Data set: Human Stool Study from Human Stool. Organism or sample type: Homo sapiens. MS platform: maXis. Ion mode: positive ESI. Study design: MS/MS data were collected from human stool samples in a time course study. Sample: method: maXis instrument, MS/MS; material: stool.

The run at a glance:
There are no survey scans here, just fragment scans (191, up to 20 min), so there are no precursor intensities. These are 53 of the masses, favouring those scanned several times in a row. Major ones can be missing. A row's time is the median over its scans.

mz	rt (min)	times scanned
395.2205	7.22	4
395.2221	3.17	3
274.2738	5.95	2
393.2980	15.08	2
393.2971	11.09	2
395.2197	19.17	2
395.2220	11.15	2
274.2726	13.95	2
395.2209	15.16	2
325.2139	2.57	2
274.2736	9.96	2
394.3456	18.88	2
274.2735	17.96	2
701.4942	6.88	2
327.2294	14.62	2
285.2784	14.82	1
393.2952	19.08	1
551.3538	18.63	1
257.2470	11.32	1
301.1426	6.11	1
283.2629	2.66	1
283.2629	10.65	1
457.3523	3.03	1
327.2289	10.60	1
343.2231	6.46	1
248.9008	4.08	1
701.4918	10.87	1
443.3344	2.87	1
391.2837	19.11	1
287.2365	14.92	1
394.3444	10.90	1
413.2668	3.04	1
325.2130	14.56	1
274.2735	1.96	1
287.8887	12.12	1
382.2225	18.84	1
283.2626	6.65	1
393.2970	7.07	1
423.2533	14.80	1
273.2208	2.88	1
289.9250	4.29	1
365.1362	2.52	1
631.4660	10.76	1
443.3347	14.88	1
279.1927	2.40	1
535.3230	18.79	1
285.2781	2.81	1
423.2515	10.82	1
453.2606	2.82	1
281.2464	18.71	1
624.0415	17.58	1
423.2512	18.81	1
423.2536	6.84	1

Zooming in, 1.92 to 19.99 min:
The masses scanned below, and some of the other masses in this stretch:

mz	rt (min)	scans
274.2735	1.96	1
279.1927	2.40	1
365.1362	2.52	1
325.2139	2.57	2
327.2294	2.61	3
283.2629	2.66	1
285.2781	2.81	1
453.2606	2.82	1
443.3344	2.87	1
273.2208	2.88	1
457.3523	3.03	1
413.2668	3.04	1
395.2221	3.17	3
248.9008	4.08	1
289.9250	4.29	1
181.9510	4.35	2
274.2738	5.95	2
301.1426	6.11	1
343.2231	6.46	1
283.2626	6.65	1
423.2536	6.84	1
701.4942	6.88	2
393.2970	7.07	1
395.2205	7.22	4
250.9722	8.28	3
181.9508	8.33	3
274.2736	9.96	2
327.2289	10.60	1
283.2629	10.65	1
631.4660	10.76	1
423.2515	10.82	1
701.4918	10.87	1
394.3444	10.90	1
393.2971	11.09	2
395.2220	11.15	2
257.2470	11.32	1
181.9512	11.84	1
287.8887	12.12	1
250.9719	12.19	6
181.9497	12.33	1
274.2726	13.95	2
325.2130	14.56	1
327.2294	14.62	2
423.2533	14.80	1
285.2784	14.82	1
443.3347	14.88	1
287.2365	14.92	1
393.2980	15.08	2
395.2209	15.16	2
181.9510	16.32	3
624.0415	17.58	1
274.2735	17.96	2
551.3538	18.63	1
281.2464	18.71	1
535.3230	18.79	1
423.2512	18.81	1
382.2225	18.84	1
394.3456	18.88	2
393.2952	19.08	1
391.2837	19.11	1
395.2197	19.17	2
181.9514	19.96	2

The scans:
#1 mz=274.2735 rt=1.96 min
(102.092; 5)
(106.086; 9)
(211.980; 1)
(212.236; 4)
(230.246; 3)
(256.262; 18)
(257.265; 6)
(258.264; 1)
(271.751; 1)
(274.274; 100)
Assigned product ions: 256.262 C16H34NO+, 230.246 C14H32NO+, 212.236 C14H30N+, 106.086 C4H12NO2+, 102.092 C5H12NO+. Tentative composition C16H36NO2+.
Chance of each structure: Palmitic acid, CCCCCCCCCCCCCCCC(=O)O as [M+NH4]+, p=0.25; Lauryldiethanolamine, CCCCCCCCCCCCN(CCO)CCO as [M+H]+, p=0.10; none of these, p=0.65

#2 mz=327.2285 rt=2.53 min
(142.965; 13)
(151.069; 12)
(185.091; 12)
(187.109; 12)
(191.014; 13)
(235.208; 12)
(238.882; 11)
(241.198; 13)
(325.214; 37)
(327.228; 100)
Tentative composition C20H32NaO2+. Another ion of the same compound would help confirm this.

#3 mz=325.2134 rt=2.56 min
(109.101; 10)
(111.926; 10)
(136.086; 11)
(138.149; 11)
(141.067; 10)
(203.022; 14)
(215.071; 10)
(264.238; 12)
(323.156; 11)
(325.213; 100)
The ion is C20H30NaO2+. Another ion of the same compound would help confirm this.

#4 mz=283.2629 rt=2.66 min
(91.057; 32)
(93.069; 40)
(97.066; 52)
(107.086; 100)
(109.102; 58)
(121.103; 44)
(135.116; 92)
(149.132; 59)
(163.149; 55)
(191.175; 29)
The ion is C18H35O2+. This scan alone may not settle the call.

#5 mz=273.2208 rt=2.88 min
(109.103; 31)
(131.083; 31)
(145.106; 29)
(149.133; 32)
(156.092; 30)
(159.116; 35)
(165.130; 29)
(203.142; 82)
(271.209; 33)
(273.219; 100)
Tentative composition C19H29O+. Much of the strong signal is not assigned to this ion.

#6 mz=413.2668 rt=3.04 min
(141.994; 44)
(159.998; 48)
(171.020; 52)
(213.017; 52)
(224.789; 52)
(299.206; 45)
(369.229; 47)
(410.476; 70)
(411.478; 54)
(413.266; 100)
Tentative composition C24H38NaO4+. Another ion of the same compound would help confirm this.

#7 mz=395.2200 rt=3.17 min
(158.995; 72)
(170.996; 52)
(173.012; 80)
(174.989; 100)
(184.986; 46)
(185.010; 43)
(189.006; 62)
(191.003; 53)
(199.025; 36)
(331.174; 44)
Likely metal adduct ion. This scan alone may not settle the call.

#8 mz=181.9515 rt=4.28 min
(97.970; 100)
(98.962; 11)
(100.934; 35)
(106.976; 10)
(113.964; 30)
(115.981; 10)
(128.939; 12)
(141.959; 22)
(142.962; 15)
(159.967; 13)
Likely inorganic or metal-containing ion.

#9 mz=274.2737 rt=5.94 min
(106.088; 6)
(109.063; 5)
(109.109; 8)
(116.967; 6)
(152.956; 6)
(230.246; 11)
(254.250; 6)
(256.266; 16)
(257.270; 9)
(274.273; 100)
Assigned product ions: 256.266 C16H34NO+, 230.246 C14H32NO+. Tentative composition C16H36NO2+.

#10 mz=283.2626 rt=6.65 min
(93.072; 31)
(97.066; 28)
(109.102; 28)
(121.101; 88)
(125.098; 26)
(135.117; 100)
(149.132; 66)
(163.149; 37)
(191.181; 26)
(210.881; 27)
The ion is C18H35O2+. This scan alone may not settle the call. Much of the strong signal is not assigned to this ion.

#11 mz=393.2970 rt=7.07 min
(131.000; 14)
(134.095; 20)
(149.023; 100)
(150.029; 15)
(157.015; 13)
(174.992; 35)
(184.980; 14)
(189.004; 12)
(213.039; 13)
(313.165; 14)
Tentative composition C22H42NaO4+. This scan alone may not settle the call. Much of the strong signal is not assigned to this ion.

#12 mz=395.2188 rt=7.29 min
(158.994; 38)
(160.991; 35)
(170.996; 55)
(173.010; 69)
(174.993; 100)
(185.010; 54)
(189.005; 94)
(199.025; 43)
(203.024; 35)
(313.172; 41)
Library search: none. Tentative formulas, best first: C17H35N2O6S+, score 0.09.

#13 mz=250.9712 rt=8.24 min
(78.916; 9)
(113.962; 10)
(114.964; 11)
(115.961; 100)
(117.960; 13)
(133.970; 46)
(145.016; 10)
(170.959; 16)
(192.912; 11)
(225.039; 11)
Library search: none. Tentative formulas, best first: C7H8ClN2O2S2+, score 0.13.

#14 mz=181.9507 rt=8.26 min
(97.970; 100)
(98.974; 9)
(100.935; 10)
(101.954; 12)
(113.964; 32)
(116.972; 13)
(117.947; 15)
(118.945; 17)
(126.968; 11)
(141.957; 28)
Likely inorganic or metal-containing ion.

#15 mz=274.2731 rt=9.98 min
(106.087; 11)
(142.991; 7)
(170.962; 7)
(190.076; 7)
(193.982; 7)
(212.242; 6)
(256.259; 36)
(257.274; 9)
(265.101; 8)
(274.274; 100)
Tentative composition C16H36NO2+.

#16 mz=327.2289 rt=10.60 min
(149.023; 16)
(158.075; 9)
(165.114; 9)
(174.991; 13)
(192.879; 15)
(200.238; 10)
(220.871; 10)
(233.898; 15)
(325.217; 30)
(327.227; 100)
Tentative composition C20H32NaO2+. Another ion of the same compound would help confirm this.

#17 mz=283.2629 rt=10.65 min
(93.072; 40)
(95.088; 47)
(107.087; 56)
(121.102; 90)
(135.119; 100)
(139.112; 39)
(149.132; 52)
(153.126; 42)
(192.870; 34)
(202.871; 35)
Assigned product ions: 153.126 C10H17O+, 149.132 C11H17+, 139.112 C9H15O+, 121.102 C9H13+, 107.087 C8H11+. The ion is C18H35O2+. Much of the strong signal is not assigned to this ion.

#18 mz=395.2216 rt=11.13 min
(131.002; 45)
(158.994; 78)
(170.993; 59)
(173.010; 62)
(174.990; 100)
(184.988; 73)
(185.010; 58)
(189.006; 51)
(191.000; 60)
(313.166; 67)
Likely metal adduct ion. This scan alone may not settle the call.

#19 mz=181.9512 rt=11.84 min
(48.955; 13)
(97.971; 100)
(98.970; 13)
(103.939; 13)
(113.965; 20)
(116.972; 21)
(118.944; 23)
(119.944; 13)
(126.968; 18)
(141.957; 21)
Likely inorganic or metal-containing ion. This scan alone may not settle the call.

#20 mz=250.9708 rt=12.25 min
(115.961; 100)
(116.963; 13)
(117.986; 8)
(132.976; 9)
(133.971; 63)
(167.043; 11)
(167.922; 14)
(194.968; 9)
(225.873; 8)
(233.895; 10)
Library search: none. Tentative formulas, best first: C7H8ClN2O2S2+, score 0.19.

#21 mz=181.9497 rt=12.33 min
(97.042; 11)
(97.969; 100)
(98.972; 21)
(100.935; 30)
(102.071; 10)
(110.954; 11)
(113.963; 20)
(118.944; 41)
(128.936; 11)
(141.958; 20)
Likely inorganic or metal-containing ion.

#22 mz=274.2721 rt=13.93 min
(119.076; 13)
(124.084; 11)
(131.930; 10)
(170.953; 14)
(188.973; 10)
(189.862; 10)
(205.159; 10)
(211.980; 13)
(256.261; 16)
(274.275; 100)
Tentative composition C16H36NO2+. This scan alone may not settle the call.

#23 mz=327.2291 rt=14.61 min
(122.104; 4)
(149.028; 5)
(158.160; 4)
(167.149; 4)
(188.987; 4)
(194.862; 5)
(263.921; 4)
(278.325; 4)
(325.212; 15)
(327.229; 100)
Tentative composition C20H32NaO2+. Another ion of the same compound would help confirm this.

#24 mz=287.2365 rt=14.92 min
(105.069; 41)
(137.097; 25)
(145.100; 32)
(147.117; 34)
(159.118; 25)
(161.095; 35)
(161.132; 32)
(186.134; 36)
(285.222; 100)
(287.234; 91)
Tentative composition C20H31O+.

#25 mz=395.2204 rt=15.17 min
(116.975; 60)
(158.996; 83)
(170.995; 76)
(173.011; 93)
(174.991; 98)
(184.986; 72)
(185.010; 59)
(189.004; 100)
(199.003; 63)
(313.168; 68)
Likely metal adduct ion. This scan alone may not settle the call.

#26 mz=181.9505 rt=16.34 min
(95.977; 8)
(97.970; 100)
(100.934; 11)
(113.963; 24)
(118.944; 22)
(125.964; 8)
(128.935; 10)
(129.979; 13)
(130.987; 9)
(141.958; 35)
Likely inorganic or metal-containing ion.

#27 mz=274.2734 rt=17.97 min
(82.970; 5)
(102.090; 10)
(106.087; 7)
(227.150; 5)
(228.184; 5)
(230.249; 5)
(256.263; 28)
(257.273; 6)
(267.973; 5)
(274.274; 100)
Assigned product ions: 256.263 C16H34NO+, 102.090 C5H12NO+. Tentative composition C16H36NO2+.

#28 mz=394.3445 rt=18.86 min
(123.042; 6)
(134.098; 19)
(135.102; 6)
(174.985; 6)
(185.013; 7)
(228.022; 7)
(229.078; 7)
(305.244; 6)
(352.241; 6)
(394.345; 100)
Tentative composition C28H44N+. This scan alone may not settle the call.

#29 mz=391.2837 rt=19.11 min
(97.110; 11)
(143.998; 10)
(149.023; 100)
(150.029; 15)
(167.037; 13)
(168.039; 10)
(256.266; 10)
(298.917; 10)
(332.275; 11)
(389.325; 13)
Tentative composition C24H39O4+.

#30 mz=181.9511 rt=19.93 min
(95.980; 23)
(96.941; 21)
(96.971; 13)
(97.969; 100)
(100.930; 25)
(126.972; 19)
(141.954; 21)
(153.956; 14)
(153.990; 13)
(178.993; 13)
Likely inorganic or metal-containing ion. This scan alone may not settle the call.

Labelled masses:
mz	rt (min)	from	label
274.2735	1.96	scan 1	tentatively C16H36NO2+
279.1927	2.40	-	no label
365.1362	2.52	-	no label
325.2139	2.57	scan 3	probably C20H30NaO2+
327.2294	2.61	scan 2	tentatively C20H32NaO2+
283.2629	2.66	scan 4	probably C18H35O2+
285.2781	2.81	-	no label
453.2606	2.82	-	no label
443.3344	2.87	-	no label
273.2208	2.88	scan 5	tentatively C19H29O+ (the spectrum may be mixed)
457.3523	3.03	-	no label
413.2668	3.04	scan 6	tentatively C24H38NaO4+
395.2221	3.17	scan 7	probably a metal adduct ion
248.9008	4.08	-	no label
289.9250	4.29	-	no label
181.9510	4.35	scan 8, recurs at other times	probably an inorganic or metal-containing ion (perhaps background, or a peak's tail)
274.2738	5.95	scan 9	tentatively C16H36NO2+
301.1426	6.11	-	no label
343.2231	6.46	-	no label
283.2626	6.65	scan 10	probably C18H35O2+ (the spectrum may be mixed)
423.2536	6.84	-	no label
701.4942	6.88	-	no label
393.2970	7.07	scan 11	tentatively C22H42NaO4+ (the spectrum may be mixed)
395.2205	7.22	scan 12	no label
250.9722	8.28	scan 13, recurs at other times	no label (perhaps background, or a peak's tail)
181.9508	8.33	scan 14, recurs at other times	probably an inorganic or metal-containing ion (perhaps background, or a peak's tail)
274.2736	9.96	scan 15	tentatively C16H36NO2+
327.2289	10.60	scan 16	tentatively C20H32NaO2+
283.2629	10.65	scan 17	probably C18H35O2+ (the spectrum may be mixed)
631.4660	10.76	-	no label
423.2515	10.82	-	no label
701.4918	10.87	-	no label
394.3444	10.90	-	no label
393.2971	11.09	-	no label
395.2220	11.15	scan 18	probably a metal adduct ion
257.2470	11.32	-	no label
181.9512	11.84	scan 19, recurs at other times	probably an inorganic or metal-containing ion (perhaps background, or a peak's tail)
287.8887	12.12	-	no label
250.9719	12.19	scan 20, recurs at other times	no label (perhaps background, or a peak's tail)
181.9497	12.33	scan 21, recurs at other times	probably an inorganic or metal-containing ion (perhaps background, or a peak's tail)
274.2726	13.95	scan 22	tentatively C16H36NO2+
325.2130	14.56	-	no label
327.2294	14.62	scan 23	tentatively C20H32NaO2+
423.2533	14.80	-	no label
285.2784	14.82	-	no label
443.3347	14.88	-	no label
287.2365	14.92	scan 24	tentatively C20H31O+
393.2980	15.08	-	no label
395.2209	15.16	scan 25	probably a metal adduct ion
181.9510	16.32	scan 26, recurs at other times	probably an inorganic or metal-containing ion (perhaps background, or a peak's tail)
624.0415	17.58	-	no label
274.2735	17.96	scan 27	tentatively C16H36NO2+
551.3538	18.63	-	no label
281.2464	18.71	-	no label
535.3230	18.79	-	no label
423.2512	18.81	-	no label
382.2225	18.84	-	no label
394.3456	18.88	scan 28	tentatively C28H44N+
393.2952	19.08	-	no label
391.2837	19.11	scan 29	tentatively C24H39O4+
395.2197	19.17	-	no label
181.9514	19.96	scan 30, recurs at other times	probably an inorganic or metal-containing ion (perhaps background, or a peak's tail)